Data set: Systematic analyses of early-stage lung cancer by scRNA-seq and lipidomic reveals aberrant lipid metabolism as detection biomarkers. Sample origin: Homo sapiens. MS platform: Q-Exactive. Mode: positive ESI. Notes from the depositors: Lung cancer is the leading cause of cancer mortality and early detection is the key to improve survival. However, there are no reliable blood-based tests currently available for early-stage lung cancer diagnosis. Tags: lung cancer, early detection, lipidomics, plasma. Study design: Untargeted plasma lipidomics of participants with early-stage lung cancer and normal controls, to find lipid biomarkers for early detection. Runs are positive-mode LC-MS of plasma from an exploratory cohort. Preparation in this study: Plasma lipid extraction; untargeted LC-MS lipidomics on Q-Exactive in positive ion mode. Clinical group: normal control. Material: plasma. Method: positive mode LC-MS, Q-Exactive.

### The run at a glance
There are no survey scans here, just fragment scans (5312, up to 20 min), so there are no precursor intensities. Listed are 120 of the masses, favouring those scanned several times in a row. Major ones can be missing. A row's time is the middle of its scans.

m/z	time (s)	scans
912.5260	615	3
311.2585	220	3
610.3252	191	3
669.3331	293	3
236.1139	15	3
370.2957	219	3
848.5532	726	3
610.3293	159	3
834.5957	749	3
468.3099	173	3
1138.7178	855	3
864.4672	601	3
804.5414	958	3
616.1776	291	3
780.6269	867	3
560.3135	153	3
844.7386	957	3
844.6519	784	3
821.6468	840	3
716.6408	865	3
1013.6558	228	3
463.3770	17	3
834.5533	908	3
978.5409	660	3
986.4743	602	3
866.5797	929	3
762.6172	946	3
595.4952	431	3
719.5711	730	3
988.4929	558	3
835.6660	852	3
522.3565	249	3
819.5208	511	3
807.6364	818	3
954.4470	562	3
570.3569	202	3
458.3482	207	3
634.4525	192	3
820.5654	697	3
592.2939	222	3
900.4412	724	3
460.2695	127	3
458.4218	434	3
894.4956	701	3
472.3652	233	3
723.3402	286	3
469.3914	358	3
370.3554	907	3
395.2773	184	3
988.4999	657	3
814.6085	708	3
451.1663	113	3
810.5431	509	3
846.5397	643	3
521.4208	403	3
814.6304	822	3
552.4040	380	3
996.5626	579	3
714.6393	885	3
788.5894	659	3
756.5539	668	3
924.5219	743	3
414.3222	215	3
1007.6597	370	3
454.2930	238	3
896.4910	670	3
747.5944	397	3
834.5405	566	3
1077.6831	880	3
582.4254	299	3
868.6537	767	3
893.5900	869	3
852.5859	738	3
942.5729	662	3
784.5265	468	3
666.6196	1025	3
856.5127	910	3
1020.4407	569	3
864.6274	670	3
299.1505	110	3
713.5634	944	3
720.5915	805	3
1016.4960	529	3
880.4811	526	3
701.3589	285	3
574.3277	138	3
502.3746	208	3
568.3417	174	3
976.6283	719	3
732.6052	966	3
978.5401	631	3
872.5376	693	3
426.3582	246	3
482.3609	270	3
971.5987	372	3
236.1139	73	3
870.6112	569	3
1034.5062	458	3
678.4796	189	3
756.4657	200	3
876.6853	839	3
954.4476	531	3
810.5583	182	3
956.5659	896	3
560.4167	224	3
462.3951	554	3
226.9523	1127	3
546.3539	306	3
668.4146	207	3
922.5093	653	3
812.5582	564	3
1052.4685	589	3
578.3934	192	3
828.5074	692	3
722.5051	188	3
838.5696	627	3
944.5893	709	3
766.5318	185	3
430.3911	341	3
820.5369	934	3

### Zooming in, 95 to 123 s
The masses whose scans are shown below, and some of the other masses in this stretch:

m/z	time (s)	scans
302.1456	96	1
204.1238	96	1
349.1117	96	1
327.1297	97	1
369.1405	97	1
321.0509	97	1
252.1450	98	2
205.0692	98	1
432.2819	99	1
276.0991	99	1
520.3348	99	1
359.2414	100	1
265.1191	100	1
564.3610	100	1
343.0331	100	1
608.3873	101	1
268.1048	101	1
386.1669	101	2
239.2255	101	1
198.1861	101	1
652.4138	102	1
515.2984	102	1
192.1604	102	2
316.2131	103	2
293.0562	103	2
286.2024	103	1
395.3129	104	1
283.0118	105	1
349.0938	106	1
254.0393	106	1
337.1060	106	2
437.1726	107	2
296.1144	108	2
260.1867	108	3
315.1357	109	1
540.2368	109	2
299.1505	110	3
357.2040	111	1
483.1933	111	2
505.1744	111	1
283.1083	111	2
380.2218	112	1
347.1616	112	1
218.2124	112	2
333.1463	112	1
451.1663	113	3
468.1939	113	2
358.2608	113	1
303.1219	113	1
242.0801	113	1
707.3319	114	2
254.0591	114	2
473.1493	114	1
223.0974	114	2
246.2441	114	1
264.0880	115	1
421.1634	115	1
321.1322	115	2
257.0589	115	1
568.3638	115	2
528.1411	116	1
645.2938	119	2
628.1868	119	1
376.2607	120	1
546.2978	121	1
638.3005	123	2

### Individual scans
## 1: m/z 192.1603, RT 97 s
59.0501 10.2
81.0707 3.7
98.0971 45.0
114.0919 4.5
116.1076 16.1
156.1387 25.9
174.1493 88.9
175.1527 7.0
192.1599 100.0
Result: [M+H]+, C9H21NO3, CC(O)CN(CC(C)O)CC(C)O, Triisopropanolamine [level 2].
Peaks: 192.1599 = precursor; 174.1493 = C9H20NO2+ loss of H2O; 156.1387 = C9H18NO+ loss of 2 H2O; 116.1076 = C6H14NO+ loss of C3H8O2; 114.0919 = C6H12NO+; 98.0971 = C6H12N+; 81.0707 = C6H9+; 59.0501 = C3H7O+

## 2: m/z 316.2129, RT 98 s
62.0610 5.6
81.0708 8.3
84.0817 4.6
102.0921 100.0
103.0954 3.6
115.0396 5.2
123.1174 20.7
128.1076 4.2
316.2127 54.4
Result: C16H30NO5+; most likely C16H29NO5 as [M+H]+. No structure assigned.
Peaks: 316.2127 = precursor; 128.1076 = C7H14NO+; 123.1174 = C9H15+; 115.0396 = C5H7O3+; 102.0921 = C5H12NO+; 84.0817 = C5H10N+; 81.0708 = C6H9+; 62.0610 = C2H8NO+
Possible structures for C16H29NO5 [M+H]+ (probability): COC(=O)CCC(=O)OCCN1C(C)(C)CC(O)CC1(C)C 11%; CC1(C)CC(OC(=O)CCCC(=O)O)CC(C)(C)N1CCO (in silico) 3%; COC(=O)CCC(=O)OC1CC(C)(C)N(CCO)C(C)(C)C1 (in silico) 3%; something else 83%

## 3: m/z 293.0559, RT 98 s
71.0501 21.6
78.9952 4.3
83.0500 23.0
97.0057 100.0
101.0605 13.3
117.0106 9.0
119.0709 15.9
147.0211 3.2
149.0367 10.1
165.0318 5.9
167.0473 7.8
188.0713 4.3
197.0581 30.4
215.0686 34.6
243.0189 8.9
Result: C7H19O8P2+; most likely C7H18O8P2 as [M+H]+. No structure assigned. This scan alone may not settle the call.
Peaks: 243.0189 = C6H13O6P2+; 197.0581 = C6H14O5P+ loss of CH5O3P; 167.0473 = C5H12O4P+; 165.0318 = C5H10O4P+; 149.0367 = C5H10O3P+; 119.0709 = C5H11O3+; 101.0605 = C5H9O2+; 97.0057 = CH6O3P+; 83.0500 = C5H7O+; 71.0501 = C4H7O+
Possible structures for C7H18O8P2 [M+H]+ (probability): CP(=O)(O)OCC(CO)(CO)COP(C)(=O)O 37%; something else 63%

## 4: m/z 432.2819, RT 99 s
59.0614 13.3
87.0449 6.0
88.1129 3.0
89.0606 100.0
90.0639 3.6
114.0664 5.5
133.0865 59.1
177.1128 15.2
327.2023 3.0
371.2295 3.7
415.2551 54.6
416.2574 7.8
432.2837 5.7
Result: [M+NH4]+ of C18H38O10, probably Nonaethylene glycol, OCCOCCOCCOCCOCCOCCOCCOCCOCCO.
Peaks: 432.2837 = precursor; 415.2551 = C18H39O10+ loss of NH3; 177.1128 = C8H17O4+ (*CCOCCOCCOCCO); 133.0865 = C6H13O3+ (*CCOCCOCCO); 89.0606 = C4H9O2+ (*CCOCCO); 87.0449 = C4H7O2+
Possible structures for C18H38O10 [M+NH4]+ (probability): Nonaethylene glycol, OCCOCCOCCOCCOCCOCCOCCOCCOCCO 86%; something else 14%

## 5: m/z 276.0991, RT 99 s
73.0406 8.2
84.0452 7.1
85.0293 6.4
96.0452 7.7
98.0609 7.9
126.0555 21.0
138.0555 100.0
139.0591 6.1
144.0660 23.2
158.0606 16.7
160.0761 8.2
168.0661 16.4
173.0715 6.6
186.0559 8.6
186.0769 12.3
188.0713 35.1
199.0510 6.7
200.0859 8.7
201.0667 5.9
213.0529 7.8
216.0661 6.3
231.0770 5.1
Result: Ion formula probably C13H14N3O4+. This scan alone may not settle the call.
Peaks: 231.0770 = C12H11N2O3+ loss of CH3NO; 216.0661 = C12H10NO3+ loss of CH4N2O; 201.0667 = C11H9N2O2+ loss of C2H5NO2; 199.0510 = C11H7N2O2+ loss of C2H7NO2; 188.0713 = C11H10NO2+ loss of C2H4N2O2; 186.0559 = C11H8NO2+ loss of C2H6N2O2; 173.0715 = C10H9N2O+; 168.0661 = C8H10NO3+; 160.0761 = C10H10NO+; 158.0606 = C10H8NO+; 144.0660 = C6H10NO3+; 138.0555 = C7H8NO2+; 126.0555 = C6H8NO2+; 98.0609 = C5H8NO+; 96.0452 = C5H6NO+; 85.0293 = C4H5O2+; 84.0452 = C4H6NO+; 73.0406 = C2H5N2O+

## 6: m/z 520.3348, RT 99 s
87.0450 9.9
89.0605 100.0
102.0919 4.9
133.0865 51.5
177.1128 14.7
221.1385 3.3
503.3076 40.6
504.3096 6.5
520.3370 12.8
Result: C22H46O12, [M+NH4]+: undecaethylene glycol or an isomer (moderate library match). OCCOCCOCCOCCOCCOCCOCCOCCOCCOCCOCCO.
Peaks: 520.3370 = precursor; 503.3076 = C22H47O12+ loss of NH3; 221.1385 = C10H21O5+; 177.1128 = C8H17O4+; 133.0865 = C6H13O3+; 89.0605 = C4H9O2+; 87.0450 = C4H7O2+

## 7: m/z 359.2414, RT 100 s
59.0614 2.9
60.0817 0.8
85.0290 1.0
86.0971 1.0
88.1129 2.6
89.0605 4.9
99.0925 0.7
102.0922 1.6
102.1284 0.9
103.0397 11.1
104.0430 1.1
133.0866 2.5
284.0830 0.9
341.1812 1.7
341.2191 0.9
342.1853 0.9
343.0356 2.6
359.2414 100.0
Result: C17H36NaO6+; most likely C17H36O6 as [M+Na]+. No structure assigned. Likely class: Organooxygen compounds. This ion alone may not settle the call.
Peaks: 359.2414 = precursor; 133.0866 = C6H13O3+; 103.0397 = C4H7O3+; 89.0605 = C4H9O2+; 85.0290 = C4H5O2+

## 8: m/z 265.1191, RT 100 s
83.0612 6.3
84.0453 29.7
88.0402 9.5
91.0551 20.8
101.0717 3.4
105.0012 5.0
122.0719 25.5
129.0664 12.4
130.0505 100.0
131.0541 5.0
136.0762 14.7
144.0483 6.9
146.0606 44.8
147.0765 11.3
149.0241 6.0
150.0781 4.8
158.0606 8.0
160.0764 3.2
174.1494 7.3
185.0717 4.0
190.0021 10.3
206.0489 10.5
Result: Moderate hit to Phenylacetylglutamine, NC(=O)CCC(NC(=O)Cc1ccccc1)C(=O)O; C13H16N2O4 as [M+H]+. The formula is firmer than the structure.
Peaks: 147.0765 = C5H11N2O3+; 136.0762 = C8H10NO+; 130.0505 = C5H8NO3+; 129.0664 = C5H9N2O2+; 101.0717 = C4H9N2O+; 91.0551 = C7H7+; 84.0453 = C4H6NO+; 83.0612 = C4H7N2+

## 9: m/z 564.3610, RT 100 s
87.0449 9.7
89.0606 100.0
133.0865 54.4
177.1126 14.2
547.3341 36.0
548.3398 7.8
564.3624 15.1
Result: [M+NH4]+, C24H50O13, C(COCCOCCOCCOCCOCCOCCOCCOCCOCCO)OCCOCCO, dodecaethylene glycol [level 2].
Peaks: 564.3624 = precursor; 547.3341 = C24H51O13+ loss of NH3; 177.1126 = C8H17O4+ (*CCOCCOCCOCCO); 133.0865 = C6H13O3+ (*CCOCCOCCO); 89.0606 = C4H9O2+ (*CCOCCO); 87.0449 = C4H7O2+

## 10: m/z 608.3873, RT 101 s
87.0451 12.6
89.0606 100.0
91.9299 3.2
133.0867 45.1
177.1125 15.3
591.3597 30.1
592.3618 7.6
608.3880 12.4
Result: Formula C26H54O14, ion [M+NH4]+. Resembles HO-PEG13-OH (OCCOCCOCCOCCOCCOCCOCCOCCOCCOCCOCCOCCOCCO) but not peak for peak; possibly an isomer.
Peaks: 608.3880 = precursor; 177.1125 = C8H17O4+; 133.0867 = C6H13O3+; 89.0606 = C4H9O2+; 87.0451 = C4H7O2+

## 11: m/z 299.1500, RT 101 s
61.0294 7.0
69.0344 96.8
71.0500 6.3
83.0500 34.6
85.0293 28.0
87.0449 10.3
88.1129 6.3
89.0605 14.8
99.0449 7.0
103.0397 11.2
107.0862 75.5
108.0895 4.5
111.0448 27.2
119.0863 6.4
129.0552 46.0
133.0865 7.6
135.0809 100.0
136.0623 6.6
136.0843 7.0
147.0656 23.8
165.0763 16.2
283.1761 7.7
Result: C15H23O6+; most likely C15H22O6 as [M+H]+. No structure assigned.
Peaks: 165.0763 = C6H13O5+; 147.0656 = C6H11O4+; 135.0809 = C9H11O+; 133.0865 = C6H13O3+; 129.0552 = C6H9O3+; 119.0863 = C9H11+; 111.0448 = C6H7O2+; 107.0862 = C8H11+; 103.0397 = C4H7O3+; 99.0449 = C5H7O2+; 89.0605 = C4H9O2+; 87.0449 = C4H7O2+; 85.0293 = C4H5O2+; 83.0500 = C5H7O+; 71.0500 = C4H7O+; 69.0344 = C4H5O+; 61.0294 = C2H5O2+
Possible structures for C15H22O6 [M+H]+ (probability): Cc1ccc(C2OCC(O)C(C(O)C(O)CO)O2)cc1C 14%; Cc1ccc(C2OC(CO)C(O)C(C(O)CO)O2)cc1C 11%; Cc1ccc(C2OCC(O)C(C(O)C(O)CO)O2)c(C)c1 5%; something else 70%

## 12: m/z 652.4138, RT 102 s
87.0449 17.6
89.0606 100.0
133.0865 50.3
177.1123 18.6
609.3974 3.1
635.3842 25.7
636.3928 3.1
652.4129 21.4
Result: Tentative: HO-PEG14-OH (C28H58O15, [M+NH4]+), OCCOCCOCCOCCOCCOCCOCCOCCOCCOCCOCCOCCOCCOCCO, or a close isomer.
Peaks: 652.4129 = precursor; 177.1123 = C8H17O4+; 133.0865 = C6H13O3+; 89.0606 = C4H9O2+; 87.0449 = C4H7O2+

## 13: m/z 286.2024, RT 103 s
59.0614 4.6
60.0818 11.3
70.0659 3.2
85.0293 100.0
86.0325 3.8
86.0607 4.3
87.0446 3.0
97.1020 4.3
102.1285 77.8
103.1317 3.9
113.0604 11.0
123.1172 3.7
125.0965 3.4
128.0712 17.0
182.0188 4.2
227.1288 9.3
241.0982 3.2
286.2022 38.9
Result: Fragments are those of a acylcarnitine. Mass fits CAR 8:1, C15H27NO4, as [M+H]+. Double-bond position and branching are not determined.
Peaks: 286.2022 = precursor; 227.1288 = C12H19O4+ loss of C3H9N; 128.0712 = C6H10NO2+; 113.0604 = C6H9O2+; 102.1285 = C6H16N+; 97.1020 = C7H13+; 86.0607 = C4H8NO+; 85.0293 = C4H5O2+; 60.0818 = C3H10N+

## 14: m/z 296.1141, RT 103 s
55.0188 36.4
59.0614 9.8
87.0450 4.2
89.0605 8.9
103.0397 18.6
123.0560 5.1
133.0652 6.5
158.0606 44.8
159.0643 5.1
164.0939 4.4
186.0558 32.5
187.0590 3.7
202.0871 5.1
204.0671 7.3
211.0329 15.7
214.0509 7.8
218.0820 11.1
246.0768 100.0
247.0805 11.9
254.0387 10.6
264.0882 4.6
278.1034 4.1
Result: C14H18NO6+; most likely C14H17NO6 as [M+H]+. No structure assigned.
Peaks: 278.1034 = C14H16NO5+ loss of H2O; 264.0882 = C13H14NO5+ loss of CH4O; 246.0768 = C13H12NO4+; 218.0820 = C12H12NO3+ loss of C2H6O3; 214.0509 = C12H8NO3+; 204.0671 = C11H10NO3+ loss of C3H8O3; 202.0871 = C12H12NO2+ loss of C2H6O4; 186.0558 = C11H8NO2+; 164.0939 = C6H14NO4+; 158.0606 = C10H8NO+; 133.0652 = C9H9O+; 103.0397 = C4H7O3+; 89.0605 = C4H9O2+; 87.0450 = C4H7O2+; 55.0188 = C3H3O+

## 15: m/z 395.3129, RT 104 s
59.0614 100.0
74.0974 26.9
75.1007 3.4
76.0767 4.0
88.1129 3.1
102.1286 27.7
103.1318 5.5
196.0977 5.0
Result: Composition C19H43N2O6+; not identified further. This ion alone may not settle the call.
Peaks: 196.0977 = C10H14NO3+; 102.1286 = C6H16N+; 76.0767 = C3H10NO+; 74.0974 = C4H12N+; 59.0614 = C2H7N2+

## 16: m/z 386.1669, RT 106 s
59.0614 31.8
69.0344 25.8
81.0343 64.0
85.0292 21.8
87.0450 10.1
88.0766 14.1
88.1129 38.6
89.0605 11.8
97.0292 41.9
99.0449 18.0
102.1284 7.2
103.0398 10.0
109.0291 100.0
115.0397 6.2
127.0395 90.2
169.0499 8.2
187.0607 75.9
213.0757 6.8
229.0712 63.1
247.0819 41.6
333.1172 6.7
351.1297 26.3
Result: Composition C14H28NO11+; not identified further.
Peaks: 351.1297 = C14H23O10+ loss of H2O + NH3; 187.0607 = C8H11O5+; 169.0499 = C8H9O4+; 127.0395 = C6H7O3+; 115.0397 = C5H7O3+; 109.0291 = C6H5O2+; 103.0398 = C4H7O3+; 99.0449 = C5H7O2+; 97.0292 = C5H5O2+; 89.0605 = C4H9O2+; 87.0450 = C4H7O2+; 85.0292 = C4H5O2+; 81.0343 = C5H5O+; 69.0344 = C4H5O+

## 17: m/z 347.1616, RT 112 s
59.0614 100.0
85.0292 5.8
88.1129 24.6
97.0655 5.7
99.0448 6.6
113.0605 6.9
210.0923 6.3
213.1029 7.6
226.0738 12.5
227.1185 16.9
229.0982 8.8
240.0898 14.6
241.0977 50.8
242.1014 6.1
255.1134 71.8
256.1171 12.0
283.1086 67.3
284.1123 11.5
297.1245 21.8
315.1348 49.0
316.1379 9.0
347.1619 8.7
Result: C18H23N2O5+; most likely C18H22N2O5 as [M+H]+. No structure assigned.
Peaks: 347.1619 = precursor; 315.1348 = C17H19N2O4+ loss of CH4O; 297.1245 = C17H17N2O3+; 283.1086 = C16H15N2O3+; 255.1134 = C15H15N2O2+ loss of C3H8O3; 241.0977 = C14H13N2O2+; 240.0898 = C11H14NO5+; 229.0982 = C13H13N2O2+; 227.1185 = C14H15N2O+; 226.0738 = C10H12NO5+; 213.1029 = C13H13N2O+; 210.0923 = C14H12NO+; 113.0605 = C6H9O2+; 99.0448 = C5H7O2+; 97.0655 = C6H9O+; 88.1129 = C5H14N+; 85.0292 = C4H5O2+; 59.0614 = C2H7N2+

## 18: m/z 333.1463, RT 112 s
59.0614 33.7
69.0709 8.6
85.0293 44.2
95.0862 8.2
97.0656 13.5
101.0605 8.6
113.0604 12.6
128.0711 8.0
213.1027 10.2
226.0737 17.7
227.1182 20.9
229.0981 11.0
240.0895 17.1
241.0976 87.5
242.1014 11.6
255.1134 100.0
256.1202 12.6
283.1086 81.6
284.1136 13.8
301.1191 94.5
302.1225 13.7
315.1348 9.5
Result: C17H21N2O5+; most likely C17H20N2O5 as [M+H]+. No structure assigned.
Peaks: 315.1348 = C17H19N2O4+ loss of H2O; 301.1191 = C16H17N2O4+ loss of CH4O; 283.1086 = C16H15N2O3+; 256.1202 = C12H18NO5+ loss of C5H3N; 255.1134 = C15H15N2O2+ loss of C2H6O3; 241.0976 = C14H13N2O2+ loss of C3H8O3; 240.0895 = C11H14NO5+ loss of C6H7N; 229.0981 = C13H13N2O2+; 227.1182 = C14H15N2O+; 226.0737 = C10H12NO5+; 213.1027 = C13H13N2O+; 128.0711 = C6H10NO2+; 113.0604 = C6H9O2+; 101.0605 = C5H9O2+; 97.0656 = C6H9O+; 95.0862 = C7H11+; 85.0293 = C4H5O2+; 69.0709 = C5H9+; 59.0614 = C2H7N2+

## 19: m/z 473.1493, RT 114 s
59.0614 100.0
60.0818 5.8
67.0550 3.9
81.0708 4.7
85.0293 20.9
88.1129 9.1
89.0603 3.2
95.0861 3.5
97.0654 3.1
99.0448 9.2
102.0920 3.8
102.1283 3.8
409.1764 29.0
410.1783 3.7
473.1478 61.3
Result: Fragments with one fitting formula: 88.1129 C5H14N+, 85.0293 C4H5O2+, 60.0818 C3H10N+, 59.0614 C2H7N2+.

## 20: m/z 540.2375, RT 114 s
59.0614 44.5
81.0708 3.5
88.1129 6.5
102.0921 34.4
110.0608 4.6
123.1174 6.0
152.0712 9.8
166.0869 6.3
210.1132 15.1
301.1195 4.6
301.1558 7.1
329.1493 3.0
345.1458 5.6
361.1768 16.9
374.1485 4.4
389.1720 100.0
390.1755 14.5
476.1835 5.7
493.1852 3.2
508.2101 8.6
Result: Fragments with one fitting formula: 123.1174 C9H15+, 88.1129 C5H14N+, 59.0614 C2H7N2+.

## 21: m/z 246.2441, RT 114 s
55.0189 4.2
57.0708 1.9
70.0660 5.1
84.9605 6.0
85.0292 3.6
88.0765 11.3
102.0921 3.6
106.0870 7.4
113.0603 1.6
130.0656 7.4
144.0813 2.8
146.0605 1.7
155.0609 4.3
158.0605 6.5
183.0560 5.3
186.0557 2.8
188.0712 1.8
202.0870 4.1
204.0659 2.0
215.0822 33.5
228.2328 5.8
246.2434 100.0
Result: Ion formula probably C14H32NO2+. This scan alone may not settle the call.

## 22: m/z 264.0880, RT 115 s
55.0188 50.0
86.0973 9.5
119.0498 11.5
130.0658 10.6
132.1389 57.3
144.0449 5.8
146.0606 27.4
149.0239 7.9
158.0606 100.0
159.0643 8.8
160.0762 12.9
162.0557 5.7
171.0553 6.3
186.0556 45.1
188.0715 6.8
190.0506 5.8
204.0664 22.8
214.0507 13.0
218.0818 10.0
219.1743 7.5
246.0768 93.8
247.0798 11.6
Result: C13H14NO5+; most likely C13H13NO5 as [M+H]+. No structure assigned.
Peaks: 246.0768 = C13H12NO4+ loss of H2O; 218.0818 = C12H12NO3+ loss of CH2O2; 214.0507 = C12H8NO3+; 204.0664 = C11H10NO3+ loss of C2H4O2; 190.0506 = C10H8NO3+ loss of C3H6O2; 188.0715 = C11H10NO2+ loss of C2H4O3; 186.0556 = C11H8NO2+ loss of C2H6O3; 162.0557 = C9H8NO2+; 160.0762 = C10H10NO+; 158.0606 = C10H8NO+; 149.0239 = C8H5O3+; 146.0606 = C9H8NO+; 144.0449 = C9H6NO+; 130.0658 = C9H8N+; 119.0498 = C8H7O+; 55.0188 = C3H3O+

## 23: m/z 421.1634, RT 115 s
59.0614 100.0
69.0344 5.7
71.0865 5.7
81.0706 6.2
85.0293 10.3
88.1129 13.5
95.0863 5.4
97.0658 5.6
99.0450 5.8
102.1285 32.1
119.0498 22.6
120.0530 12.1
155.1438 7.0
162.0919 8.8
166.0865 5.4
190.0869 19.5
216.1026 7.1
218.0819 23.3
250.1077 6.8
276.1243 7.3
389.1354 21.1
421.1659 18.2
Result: Fragments with one fitting formula: 102.1285 C6H16N+, 95.0863 C7H11+, 88.1129 C5H14N+, 85.0293 C4H5O2+, 81.0706 C6H9+, 71.0865 C5H11+, 59.0614 C2H7N2+.

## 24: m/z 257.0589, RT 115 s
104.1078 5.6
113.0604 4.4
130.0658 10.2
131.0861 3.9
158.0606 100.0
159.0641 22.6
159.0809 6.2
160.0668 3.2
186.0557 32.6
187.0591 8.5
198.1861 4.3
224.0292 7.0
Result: Fragments with one fitting formula: 130.0658 C9H8N+.

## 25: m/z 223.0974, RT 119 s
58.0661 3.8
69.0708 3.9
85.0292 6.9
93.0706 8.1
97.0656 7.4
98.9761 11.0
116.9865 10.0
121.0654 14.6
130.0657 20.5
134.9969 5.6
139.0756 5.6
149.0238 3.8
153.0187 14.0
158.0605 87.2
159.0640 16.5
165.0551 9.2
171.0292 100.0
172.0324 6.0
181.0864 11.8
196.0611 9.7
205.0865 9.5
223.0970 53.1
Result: Ion formula probably C12H15O4+. The call may need more than this one scan. Much of the strong signal is not assigned to this ion.

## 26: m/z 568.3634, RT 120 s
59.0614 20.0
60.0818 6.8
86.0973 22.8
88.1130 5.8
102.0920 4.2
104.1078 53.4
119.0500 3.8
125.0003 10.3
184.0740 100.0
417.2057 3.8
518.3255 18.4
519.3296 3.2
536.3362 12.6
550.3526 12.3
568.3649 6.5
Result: C27H55NO9P+; most likely C27H54NO9P as [M+H]+. No structure assigned.
Peaks: 568.3649 = precursor; 550.3526 = C27H53NO8P+ loss of H2O; 536.3362 = C26H51NO8P+ loss of CH4O; 518.3255 = C26H49NO7P+; 125.0003 = C2H6O4P+; 104.1078 = C5H14NO+; 102.0920 = C5H12NO+; 88.1130 = C5H14N+; 86.0973 = C5H12N+; 60.0818 = C3H10N+
Possible structures for C27H54NO9P [M+H]+ (probability): COC(=O)CCCCCCCCCCCCCCCCC(=O)OCC(O)COP(=O)([O-])OCC[N+](C)(C)C (in silico) 14%; something else 86%

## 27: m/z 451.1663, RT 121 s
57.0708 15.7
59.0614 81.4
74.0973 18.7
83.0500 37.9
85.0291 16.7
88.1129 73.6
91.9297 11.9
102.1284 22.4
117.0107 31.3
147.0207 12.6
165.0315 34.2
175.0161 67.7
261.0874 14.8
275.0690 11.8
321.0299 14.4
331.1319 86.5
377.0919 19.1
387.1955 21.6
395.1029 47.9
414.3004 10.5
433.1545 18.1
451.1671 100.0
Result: Fragments with one fitting formula: 102.1284 C6H16N+, 88.1129 C5H14N+, 85.0291 C4H5O2+, 74.0973 C4H12N+, 59.0614 C2H7N2+, 57.0708 C4H9+. Formula candidates: C21H28N2O7P+ 0.09.

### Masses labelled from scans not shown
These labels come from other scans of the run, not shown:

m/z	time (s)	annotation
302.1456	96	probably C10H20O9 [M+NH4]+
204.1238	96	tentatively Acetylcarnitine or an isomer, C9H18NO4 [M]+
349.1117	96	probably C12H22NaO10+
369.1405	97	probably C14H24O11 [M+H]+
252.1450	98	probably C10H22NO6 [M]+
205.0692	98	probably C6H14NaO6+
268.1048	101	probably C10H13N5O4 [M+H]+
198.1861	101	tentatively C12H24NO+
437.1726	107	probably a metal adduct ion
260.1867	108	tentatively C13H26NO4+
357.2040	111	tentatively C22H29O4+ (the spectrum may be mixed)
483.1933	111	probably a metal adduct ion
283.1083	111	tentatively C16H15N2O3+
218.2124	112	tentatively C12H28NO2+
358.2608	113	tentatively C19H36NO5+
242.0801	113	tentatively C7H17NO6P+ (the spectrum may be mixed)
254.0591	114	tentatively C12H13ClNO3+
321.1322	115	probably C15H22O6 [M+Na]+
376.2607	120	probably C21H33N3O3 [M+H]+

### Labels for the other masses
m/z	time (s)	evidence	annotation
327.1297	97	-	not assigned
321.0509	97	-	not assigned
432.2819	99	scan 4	likely Nonaethylene glycol, C18H38O10 [M+NH4]+, usually a lab contaminant
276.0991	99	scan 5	tentatively C13H14N3O4+
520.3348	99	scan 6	tentatively undecaethylene glycol or an isomer, C22H46O12 [M+NH4]+, usually a lab contaminant
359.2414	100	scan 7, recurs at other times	probably C17H36O6 [M+Na]+ (perhaps background, or a peak's tail)
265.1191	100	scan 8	tentatively Phenylacetylglutamine or an isomer, C13H16N2O4 [M+H]+
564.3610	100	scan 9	putatively dodecaethylene glycol, C24H50O13 [M+NH4]+, usually a lab contaminant
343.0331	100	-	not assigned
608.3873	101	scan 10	tentatively HO-PEG13-OH or an isomer, C26H54O14 [M+NH4]+, usually a lab contaminant
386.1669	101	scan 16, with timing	probably [M+NH4]+ of the molecule that gives 369.1405 (C14H24O11)
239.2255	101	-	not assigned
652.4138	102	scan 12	tentatively HO-PEG14-OH or an isomer, C28H58O15 [M+NH4]+, usually a lab contaminant
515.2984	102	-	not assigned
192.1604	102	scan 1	putatively Triisopropanolamine, C9H21NO3 [M+H]+, usually a lab contaminant
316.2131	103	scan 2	probably C16H29NO5 [M+H]+
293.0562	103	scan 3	probably C7H18O8P2 [M+H]+
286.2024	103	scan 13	CAR 8:1, C15H27NO4 [M+H]+
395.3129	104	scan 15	probably C19H43N2O6+
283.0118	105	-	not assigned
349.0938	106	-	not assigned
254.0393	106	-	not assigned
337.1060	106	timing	probably [M+K]+ of the molecule that gives 299.1505 (C15H22O6)
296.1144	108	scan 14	probably C14H17NO6 [M+H]+
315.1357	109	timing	probably [M+H-H2O]+ of the molecule that gives 333.1463 (C17H20N2O5)
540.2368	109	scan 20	not assigned
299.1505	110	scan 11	probably C15H22O6 [M+H]+
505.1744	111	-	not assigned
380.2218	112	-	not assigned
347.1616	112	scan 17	probably C18H22N2O5 [M+H]+
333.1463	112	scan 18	probably C17H20N2O5 [M+H]+
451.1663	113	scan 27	not assigned
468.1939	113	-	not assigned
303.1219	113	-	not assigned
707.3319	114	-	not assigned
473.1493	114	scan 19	not assigned
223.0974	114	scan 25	tentatively C12H15O4+ (the spectrum may be mixed)
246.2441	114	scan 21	tentatively C14H32NO2+
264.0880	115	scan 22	probably C13H13NO5 [M+H]+
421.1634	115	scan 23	not assigned
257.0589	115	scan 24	not assigned
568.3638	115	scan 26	probably C27H54NO9P [M+H]+
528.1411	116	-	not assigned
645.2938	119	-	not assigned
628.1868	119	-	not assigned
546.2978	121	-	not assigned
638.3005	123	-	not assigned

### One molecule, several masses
- At 97 s, 2 masses probably come from one molecule, C14H24O11: 369.1405 [M+H]+ and 386.1669 [M+NH4]+.
- At 110 s, 2 masses probably come from one molecule, C15H22O6: 299.1505 [M+H]+ and 337.1060 [M+K]+.
- At 112 s, 2 masses probably come from one molecule, C17H20N2O5: 333.1463 [M+H]+ and 315.1357 [M+H-H2O]+.